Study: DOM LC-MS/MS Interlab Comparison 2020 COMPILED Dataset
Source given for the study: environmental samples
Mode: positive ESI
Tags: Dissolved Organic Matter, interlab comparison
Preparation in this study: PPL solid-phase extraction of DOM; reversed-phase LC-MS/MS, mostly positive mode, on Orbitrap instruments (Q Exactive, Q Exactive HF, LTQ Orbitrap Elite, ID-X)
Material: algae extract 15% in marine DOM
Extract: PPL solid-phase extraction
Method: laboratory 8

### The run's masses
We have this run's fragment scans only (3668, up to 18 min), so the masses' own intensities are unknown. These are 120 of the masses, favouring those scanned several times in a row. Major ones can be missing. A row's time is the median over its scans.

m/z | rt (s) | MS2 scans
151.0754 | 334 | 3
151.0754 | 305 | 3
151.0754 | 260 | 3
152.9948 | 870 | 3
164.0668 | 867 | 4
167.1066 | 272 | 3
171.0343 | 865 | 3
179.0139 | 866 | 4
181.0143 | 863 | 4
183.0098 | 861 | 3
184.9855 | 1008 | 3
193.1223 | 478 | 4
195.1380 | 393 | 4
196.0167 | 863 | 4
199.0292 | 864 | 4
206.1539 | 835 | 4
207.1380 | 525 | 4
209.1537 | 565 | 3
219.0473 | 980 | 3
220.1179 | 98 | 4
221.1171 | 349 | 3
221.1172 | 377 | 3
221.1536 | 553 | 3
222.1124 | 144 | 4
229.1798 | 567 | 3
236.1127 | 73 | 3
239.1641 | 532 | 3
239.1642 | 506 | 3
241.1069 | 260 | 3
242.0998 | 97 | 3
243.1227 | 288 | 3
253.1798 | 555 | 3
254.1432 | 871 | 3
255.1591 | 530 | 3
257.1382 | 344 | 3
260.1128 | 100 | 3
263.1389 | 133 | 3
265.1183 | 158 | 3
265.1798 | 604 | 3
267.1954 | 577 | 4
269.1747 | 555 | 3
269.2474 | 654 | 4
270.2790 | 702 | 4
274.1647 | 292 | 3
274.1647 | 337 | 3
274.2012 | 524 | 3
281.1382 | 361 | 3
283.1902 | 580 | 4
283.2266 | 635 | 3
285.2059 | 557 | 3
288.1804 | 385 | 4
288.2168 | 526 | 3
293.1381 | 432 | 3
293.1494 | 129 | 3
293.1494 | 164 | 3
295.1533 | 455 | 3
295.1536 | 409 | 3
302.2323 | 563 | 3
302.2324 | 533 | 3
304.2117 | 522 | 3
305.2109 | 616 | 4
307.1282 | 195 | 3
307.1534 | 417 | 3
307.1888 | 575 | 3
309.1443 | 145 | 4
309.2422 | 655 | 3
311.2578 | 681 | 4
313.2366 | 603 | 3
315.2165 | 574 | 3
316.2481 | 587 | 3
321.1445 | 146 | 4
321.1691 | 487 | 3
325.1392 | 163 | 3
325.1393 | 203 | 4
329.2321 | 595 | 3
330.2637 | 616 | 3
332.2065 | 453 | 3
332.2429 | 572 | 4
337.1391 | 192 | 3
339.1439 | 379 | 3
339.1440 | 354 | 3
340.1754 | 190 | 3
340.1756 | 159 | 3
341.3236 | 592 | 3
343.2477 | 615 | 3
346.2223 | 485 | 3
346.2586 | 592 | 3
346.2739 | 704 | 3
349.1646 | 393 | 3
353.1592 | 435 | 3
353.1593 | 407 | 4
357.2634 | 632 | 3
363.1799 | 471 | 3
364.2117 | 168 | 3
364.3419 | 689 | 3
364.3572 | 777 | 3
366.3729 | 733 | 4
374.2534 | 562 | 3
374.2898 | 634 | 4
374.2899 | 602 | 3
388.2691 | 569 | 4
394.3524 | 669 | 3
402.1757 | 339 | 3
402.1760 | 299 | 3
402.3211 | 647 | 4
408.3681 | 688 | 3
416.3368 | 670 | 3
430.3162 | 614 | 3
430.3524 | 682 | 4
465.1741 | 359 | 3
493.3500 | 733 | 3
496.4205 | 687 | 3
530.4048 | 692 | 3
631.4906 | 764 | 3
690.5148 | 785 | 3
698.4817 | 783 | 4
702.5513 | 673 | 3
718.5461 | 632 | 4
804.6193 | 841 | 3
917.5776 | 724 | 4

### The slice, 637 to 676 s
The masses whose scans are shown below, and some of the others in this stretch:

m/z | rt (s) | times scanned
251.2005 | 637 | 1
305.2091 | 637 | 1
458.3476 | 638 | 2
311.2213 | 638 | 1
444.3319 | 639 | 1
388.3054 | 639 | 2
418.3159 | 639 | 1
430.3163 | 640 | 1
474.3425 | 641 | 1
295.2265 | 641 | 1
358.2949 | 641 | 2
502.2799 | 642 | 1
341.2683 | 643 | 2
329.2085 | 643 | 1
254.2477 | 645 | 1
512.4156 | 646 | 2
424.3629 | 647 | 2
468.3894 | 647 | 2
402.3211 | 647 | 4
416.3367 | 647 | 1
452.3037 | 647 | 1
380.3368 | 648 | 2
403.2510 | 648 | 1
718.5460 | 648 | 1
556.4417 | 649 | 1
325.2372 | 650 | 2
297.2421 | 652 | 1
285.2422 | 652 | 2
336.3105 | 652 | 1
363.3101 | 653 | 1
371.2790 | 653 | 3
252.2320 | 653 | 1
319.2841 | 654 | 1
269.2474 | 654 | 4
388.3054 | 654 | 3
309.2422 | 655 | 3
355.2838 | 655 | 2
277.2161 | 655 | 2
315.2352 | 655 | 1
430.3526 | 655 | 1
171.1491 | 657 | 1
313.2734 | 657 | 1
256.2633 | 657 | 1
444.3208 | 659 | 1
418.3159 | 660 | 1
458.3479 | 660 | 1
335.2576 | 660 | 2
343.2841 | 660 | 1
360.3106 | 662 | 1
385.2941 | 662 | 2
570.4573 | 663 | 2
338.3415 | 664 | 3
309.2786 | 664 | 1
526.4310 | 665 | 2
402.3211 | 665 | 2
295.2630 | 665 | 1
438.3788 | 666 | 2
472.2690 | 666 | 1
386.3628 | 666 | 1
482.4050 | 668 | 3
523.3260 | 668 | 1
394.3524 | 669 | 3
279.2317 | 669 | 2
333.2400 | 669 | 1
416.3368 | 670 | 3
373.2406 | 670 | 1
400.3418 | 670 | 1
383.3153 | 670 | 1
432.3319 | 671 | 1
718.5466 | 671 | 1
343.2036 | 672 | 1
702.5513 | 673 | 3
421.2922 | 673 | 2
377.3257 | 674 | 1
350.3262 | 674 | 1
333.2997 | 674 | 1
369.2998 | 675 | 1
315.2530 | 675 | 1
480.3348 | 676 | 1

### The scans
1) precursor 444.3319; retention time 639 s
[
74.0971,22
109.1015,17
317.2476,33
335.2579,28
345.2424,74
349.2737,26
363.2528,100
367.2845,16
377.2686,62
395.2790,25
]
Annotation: The ion is C24H46NO6+.

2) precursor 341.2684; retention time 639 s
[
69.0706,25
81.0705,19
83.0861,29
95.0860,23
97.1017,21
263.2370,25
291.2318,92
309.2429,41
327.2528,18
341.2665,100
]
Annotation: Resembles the [M+H-H2O]+ spectrum of FA 18:1;O methyl ester (m/z 295.2632); the precursor differs by +CH2O2. That gives C20H37O4+. Treat the relationship as a lead only.

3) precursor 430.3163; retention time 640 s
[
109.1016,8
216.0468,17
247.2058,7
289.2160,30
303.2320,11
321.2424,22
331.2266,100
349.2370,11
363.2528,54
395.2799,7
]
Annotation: Likely formula C23H40O6 ([M+NH4]+, ion C23H44NO6+).

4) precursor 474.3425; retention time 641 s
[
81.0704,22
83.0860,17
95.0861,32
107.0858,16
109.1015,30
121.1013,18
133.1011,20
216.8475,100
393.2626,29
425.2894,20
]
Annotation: Fragments with one fitting formula: 133.1011 C10H13+, 121.1013 C9H13+, 109.1015 C8H13+, 95.0861 C7H11+, 81.0704 C6H9+.

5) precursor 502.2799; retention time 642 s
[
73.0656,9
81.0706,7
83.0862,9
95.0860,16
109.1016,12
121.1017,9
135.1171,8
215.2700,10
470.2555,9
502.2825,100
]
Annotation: Mass differences fit CH4O to 470.2555. Ion formula probably C28H40NO7+. This scan alone may not settle the call.

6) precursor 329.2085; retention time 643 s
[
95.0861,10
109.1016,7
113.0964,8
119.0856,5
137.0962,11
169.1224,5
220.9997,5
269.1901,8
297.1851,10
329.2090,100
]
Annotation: The ion is C19H30NaO3+. Another ion of the same compound would help confirm this.

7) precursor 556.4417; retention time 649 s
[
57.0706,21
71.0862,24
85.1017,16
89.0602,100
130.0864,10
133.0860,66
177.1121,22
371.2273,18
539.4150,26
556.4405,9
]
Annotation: The ion is C28H62NO9+. Class: Organooxygen compounds.

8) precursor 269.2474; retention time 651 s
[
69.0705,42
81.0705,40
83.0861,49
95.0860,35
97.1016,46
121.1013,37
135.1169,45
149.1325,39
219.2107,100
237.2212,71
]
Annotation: Mass differences fit CH4O to 237.2212. The ion is C17H33O2+. Class: Fatty Acyls.

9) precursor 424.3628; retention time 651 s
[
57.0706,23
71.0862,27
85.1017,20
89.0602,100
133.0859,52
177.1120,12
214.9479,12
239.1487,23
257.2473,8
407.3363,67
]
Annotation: Mass differences fit NH3 to 407.3363. [M+NH4]+ of C22H46O6; probably Laureth-5, CCCCCCCCCCCCOCCOCCOCCOCCOCCO or a near isomer. Class: Organooxygen compounds.

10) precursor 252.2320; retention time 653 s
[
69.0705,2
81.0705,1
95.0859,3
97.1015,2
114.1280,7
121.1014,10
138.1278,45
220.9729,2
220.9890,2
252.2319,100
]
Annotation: The ion is C16H30NO+.

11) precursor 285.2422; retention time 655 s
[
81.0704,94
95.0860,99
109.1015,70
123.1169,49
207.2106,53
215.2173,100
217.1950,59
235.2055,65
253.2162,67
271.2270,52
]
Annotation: Mass differences fit CH4O to 253.2162. Likely formula C17H32O3 ([M+H]+, ion C17H33O3+).

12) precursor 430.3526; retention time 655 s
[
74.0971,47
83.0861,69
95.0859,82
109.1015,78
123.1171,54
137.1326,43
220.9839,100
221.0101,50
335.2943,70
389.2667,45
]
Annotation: The ion is C24H48NO5+. This scan alone may not settle the call.

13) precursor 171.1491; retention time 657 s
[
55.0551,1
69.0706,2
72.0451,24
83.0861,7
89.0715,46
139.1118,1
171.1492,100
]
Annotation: Likely formula C9H18N2O ([M+H]+, ion C9H19N2O+).
Ranked candidates for C9H18N2O [M+H]+:
- 3-Cyclohexyl-1,1-dimethylurea, CN(C)C(=O)NC1CCCCC1 (0.28)
- not listed (0.72)

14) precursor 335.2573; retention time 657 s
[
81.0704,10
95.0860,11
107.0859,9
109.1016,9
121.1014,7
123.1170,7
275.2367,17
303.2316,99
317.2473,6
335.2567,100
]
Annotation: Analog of 6-Oxocativic acid (CC1=CC(=O)C2C(C)(C)CCCC2(C)C1CCC(C)CC(=O)O); mass difference +14.0157, +CH2. Ion C21H35O3+, neutral C21H34O3. The scaffold is a hypothesis.

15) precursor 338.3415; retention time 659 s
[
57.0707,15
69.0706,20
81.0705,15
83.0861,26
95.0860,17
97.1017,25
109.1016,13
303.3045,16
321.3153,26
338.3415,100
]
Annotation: Mass differences fit NH3 to 321.3153, H2O + NH3 to 303.3045. Likely formula C22H43NO ([M+H]+, ion C22H44NO+). Class: Fatty Acyls.

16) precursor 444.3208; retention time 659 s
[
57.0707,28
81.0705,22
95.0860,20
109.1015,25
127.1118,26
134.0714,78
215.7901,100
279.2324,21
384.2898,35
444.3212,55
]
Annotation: Fragments with one fitting formula: 134.0714 C7H8N3+, 127.1118 C8H15O+, 109.1015 C8H13+, 95.0860 C7H11+, 81.0705 C6H9+.

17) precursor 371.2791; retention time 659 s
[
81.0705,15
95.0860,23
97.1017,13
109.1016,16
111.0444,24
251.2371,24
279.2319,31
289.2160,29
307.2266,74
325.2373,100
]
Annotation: Mass differences fit C2H6O to 325.2373. Likely formula C21H38O5 ([M+H]+, ion C21H39O5+).

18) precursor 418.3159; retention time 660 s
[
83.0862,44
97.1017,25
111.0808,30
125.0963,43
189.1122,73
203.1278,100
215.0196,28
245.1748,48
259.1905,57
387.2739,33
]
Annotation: Mass differences fit CH5N to 387.2739. Ion formula probably C22H44NO6+.

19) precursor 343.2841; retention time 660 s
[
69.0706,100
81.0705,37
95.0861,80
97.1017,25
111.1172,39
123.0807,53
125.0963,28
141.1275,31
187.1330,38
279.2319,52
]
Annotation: Likely formula C20H38O4 ([M+H]+, ion C20H39O4+).

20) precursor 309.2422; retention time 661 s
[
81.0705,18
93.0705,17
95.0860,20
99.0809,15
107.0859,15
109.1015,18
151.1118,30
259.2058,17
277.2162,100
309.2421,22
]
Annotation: Mass differences fit CH4O to 277.2162. Probably FA 18:3;O methyl ester, C19H32O3, as [M+H]+.

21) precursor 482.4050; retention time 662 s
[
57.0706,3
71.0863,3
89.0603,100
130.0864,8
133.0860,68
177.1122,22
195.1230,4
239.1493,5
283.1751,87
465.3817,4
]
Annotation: Likely formula C25H52O7 ([M+NH4]+, ion C25H56NO7+). Class: Organooxygen compounds.
Ranked candidates for C25H52O7 [M+NH4]+:
- CCCCCCCCCCCCCOCCOCCOCCOCCOCCOCCO (0.28)
- CCCCCCCCCCCC(C)OCCOCCOCCOCCOCCOCCO (in silico) (0.06)
- not listed (0.66)

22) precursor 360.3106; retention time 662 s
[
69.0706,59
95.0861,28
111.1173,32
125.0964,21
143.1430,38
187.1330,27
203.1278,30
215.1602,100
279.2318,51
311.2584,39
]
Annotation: Appears at about the same time as scan 19, and the two masses fit one molecule, C20H38O4, as [M+H]+ there and [M+NH4]+ here. The ion is then C20H42NO4+.

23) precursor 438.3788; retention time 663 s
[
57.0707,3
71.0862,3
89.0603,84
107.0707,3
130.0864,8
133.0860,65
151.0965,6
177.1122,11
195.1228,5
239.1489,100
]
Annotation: Likely formula C23H48O6 ([M+NH4]+, ion C23H52NO6+). Class: Organooxygen compounds.
Ranked candidates for C23H48O6 [M+NH4]+:
- 2-[2-[2-[2-(2-tridecoxyethoxy)ethoxy]ethoxy]ethoxy]ethanol, CCCCCCCCCCCCCOCCOCCOCCOCCOCCO (0.20)
- CCCCCCCCCCCC(C)OCCOCCOCCOCCOCCO (in silico) (0.11)
- not listed (0.69)

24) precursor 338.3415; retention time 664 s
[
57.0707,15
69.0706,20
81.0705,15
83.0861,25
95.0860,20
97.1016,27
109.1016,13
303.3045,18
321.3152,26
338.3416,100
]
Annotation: Mass differences fit NH3 to 321.3152, H2O + NH3 to 303.3045. Likely formula C22H43NO ([M+H]+, ion C22H44NO+). Class: Fatty Acyls.

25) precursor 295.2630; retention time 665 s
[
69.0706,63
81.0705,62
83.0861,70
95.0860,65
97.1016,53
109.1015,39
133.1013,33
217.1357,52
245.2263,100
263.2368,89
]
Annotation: The ion is C19H35O2+. Class: Fatty Acyls.

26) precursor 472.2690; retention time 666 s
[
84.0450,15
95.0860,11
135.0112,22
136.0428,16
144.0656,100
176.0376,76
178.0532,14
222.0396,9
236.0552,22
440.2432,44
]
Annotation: Mass differences fit CH4O to 440.2432. Likely formula C27H37NO6 ([M+H]+, ion C27H38NO6+). This scan alone may not settle the call.

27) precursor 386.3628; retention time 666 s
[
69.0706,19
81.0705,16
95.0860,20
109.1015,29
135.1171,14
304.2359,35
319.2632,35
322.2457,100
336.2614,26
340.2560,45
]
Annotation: Ion formula probably C23H48NO3+. Some main peaks are unassigned, so the spectrum may be mixed.

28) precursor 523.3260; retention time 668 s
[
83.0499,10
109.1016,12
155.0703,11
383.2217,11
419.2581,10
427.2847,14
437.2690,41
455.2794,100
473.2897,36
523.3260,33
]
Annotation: Likely formula C29H46O8 ([M+H]+, ion C29H47O8+).

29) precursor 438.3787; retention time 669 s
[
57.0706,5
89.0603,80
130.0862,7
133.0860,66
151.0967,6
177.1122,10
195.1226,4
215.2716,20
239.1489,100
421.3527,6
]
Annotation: Likely formula C23H48O6 ([M+NH4]+, ion C23H52NO6+). Class: Organooxygen compounds.
Ranked candidates for C23H48O6 [M+NH4]+:
- 2-[2-[2-[2-(2-tridecoxyethoxy)ethoxy]ethoxy]ethoxy]ethanol, CCCCCCCCCCCCCOCCOCCOCCOCCOCCO (0.20)
- CCCCCCCCCCCC(C)OCCOCCOCCOCCOCCO (in silico) (0.11)
- not listed (0.69)

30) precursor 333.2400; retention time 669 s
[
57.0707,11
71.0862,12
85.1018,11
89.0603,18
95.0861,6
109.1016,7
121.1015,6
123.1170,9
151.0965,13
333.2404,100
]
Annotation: The ion is C19H34NaO3+. Another ion of the same compound would help confirm this.

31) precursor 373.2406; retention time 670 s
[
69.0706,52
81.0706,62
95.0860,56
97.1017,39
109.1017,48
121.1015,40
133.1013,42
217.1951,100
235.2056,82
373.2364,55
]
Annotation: Fragments with one fitting formula: 133.1013 C10H13+, 121.1015 C9H13+, 109.1017 C8H13+, 95.0860 C7H11+, 81.0706 C6H9+. Tentative formulas, best first: C20H37O4S+ 0.86. Top candidate: [M+H]+ of C20H36O4S.

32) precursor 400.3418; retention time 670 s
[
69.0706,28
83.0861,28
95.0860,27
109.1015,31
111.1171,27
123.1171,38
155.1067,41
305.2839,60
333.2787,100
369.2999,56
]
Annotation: The ion is C23H46NO4+.

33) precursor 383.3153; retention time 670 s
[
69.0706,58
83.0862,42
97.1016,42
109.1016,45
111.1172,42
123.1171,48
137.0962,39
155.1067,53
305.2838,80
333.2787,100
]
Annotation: Likely formula C23H42O4 ([M+H]+, ion C23H43O4+).

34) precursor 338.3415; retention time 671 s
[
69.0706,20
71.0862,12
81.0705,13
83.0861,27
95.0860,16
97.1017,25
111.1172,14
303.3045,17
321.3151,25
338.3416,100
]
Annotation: Mass differences fit NH3 to 321.3151, H2O + NH3 to 303.3045. Likely formula C22H43NO ([M+H]+, ion C22H44NO+). Class: Fatty Acyls.

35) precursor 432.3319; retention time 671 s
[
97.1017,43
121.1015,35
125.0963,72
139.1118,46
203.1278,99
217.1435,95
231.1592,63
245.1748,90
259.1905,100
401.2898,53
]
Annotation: The ion is C23H46NO6+.

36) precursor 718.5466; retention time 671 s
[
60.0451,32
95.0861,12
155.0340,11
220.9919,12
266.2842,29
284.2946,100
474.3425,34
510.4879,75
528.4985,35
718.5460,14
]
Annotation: Likely formula C39H75NO10 ([M+H]+, ion C39H76NO10+). Class: Sphingolipids.
Ranked candidates for C39H75NO10 [M+H]+:
- CCCCCCCCCCCCCCCC(O)C(COC1OC(C(=O)OC)C(O)C(O)C1O)NC(=O)C(O)CCCCCCCCCCCC (0.16)
- not listed (0.84)

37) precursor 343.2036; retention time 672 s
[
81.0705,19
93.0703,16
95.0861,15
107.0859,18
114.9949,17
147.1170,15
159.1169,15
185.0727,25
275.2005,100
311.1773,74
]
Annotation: Mass differences fit CH4O to 311.1773. Fragments with one fitting formula: 159.1169 C12H15+, 107.0859 C8H11+, 95.0861 C7H11+, 93.0703 C7H9+, 81.0705 C6H9+.

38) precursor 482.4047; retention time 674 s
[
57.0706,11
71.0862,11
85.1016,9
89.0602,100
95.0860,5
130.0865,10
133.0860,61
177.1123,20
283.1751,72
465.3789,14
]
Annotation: Mass differences fit NH3 to 465.3789. Likely formula C25H52O7 ([M+NH4]+, ion C25H56NO7+).
Ranked candidates for C25H52O7 [M+NH4]+:
- CCCCCCCCCCCCCOCCOCCOCCOCCOCCOCCO (0.13)
- CCCCCCCCCCCC(C)OCCOCCOCCOCCOCCOCCO (in silico) (0.07)
- not listed (0.80)

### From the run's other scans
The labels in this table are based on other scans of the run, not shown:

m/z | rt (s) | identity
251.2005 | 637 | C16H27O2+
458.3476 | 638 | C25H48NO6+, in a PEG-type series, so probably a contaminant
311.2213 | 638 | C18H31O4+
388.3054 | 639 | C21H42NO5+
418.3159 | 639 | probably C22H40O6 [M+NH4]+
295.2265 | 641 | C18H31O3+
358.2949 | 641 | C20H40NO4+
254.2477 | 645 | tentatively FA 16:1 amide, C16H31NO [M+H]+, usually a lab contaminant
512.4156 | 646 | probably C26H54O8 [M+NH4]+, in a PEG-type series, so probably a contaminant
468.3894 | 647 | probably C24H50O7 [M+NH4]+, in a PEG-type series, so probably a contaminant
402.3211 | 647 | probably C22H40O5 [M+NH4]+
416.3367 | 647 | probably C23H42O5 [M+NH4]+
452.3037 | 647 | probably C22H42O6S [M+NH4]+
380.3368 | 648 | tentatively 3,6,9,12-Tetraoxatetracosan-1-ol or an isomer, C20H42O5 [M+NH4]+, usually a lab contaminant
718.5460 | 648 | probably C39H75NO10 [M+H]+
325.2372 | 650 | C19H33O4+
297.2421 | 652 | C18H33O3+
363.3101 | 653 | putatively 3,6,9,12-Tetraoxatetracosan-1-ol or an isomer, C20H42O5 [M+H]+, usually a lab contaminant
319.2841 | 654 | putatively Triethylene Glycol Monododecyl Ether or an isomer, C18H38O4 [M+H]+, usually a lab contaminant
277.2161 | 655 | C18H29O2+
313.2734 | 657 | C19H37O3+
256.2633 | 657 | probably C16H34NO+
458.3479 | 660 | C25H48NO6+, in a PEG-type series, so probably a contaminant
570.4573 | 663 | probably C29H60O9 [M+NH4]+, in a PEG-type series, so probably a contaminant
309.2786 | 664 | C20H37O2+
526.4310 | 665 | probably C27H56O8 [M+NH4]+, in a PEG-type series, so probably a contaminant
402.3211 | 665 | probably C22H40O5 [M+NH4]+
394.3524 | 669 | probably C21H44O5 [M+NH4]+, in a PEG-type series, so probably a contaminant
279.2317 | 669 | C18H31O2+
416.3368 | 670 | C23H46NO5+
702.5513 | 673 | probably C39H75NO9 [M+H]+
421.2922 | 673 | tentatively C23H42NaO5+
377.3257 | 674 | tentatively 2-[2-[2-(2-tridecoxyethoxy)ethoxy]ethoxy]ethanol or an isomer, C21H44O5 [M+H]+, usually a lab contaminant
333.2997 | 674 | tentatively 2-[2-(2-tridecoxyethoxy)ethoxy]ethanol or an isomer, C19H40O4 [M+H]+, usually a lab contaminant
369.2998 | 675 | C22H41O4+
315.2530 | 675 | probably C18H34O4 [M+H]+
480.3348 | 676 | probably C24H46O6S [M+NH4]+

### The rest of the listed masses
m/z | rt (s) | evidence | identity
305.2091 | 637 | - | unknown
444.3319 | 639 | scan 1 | C24H46NO6+
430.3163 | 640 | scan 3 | probably C23H40O6 [M+NH4]+
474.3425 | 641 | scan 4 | unknown
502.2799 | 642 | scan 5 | tentatively C28H40NO7+
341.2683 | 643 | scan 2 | C20H37O4+
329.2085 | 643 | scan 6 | probably C19H30NaO3+
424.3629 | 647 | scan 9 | likely Laureth-5 or an isomer, C22H46O6 [M+NH4]+, usually a lab contaminant
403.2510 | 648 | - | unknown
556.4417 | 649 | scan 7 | C28H62NO9+, in a PEG-type series, so probably a contaminant
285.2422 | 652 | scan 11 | probably C17H32O3 [M+H]+
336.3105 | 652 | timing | probably [M+NH4]+ of the molecule that gives 319.2841 (putatively Triethylene Glycol Monododecyl Ether or an isomer), usually a lab contaminant
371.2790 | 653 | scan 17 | probably C21H38O5 [M+H]+
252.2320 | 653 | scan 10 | C16H30NO+
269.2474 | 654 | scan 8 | C17H33O2+
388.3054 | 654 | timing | probably [M+NH4]+ of the molecule that gives 371.2790 (C21H38O5)
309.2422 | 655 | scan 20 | likely FA 18:3;O methyl ester, C19H32O3 [M+H]+
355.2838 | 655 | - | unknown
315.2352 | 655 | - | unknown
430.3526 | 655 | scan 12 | probably C24H48NO5+
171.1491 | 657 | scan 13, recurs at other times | probably C9H18N2O [M+H]+ (perhaps background, or a peak's tail)
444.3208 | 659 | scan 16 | unknown
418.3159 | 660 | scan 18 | tentatively C22H44NO6+
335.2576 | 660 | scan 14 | C21H35O3+
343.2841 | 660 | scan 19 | probably C20H38O4 [M+H]+
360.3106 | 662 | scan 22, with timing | probably [M+NH4]+ of the molecule that gives 343.2841 (C20H38O4)
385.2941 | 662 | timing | probably [M+H]+ of the molecule that gives 402.3211 (C22H40O5)
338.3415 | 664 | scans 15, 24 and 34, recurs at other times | probably C22H43NO [M+H]+ (perhaps background, or a peak's tail)
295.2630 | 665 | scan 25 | C19H35O2+
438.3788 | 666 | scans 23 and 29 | probably C23H48O6 [M+NH4]+, in a PEG-type series, so probably a contaminant
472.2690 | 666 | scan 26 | probably C27H37NO6 [M+H]+
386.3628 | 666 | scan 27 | tentatively C23H48NO3+ (the spectrum may be mixed)
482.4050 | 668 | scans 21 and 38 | probably C25H52O7 [M+NH4]+, in a PEG-type series, so probably a contaminant
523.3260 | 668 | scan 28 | probably C29H46O8 [M+H]+
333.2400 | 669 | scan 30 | probably C19H34NaO3+
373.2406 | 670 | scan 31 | unknown
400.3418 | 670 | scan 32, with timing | probably [M+NH4]+ of the molecule that gives 383.3153 (C23H42O4)
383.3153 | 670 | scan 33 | probably C23H42O4 [M+H]+
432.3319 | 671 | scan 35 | C23H46NO6+
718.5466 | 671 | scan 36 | probably C39H75NO10 [M+H]+
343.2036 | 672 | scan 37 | unknown
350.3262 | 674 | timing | probably [M+NH4]+ of the molecule that gives 333.2997 (tentatively 2-[2-(2-tridecoxyethoxy)ethoxy]ethanol or an isomer), usually a lab contaminant

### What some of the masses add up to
- At 653 s, 2 masses probably come from one molecule, C21H38O5: 371.2790 [M+H]+ and 388.3054 [M+NH4]+.
- At 654 s, 2 masses probably come from one molecule, putatively Triethylene Glycol Monododecyl Ether or an isomer (C18H38O4), usually a lab contaminant: 319.2841 [M+H]+ and 336.3105 [M+NH4]+.
- At 660 s, 2 masses probably come from one molecule, C20H38O4: 343.2841 [M+H]+ and 360.3106 [M+NH4]+.
- At 665 s, 2 masses probably come from one molecule, C22H40O5: 402.3211 [M+NH4]+ and 385.2941 [M+H]+.
- At 670 s, 2 masses probably come from one molecule, C23H42O4: 383.3153 [M+H]+ and 400.3418 [M+NH4]+.
- At 674 s, 2 masses probably come from one molecule, tentatively 2-[2-(2-tridecoxyethoxy)ethoxy]ethanol or an isomer (C19H40O4), usually a lab contaminant: 333.2997 [M+H]+ and 350.3262 [M+NH4]+.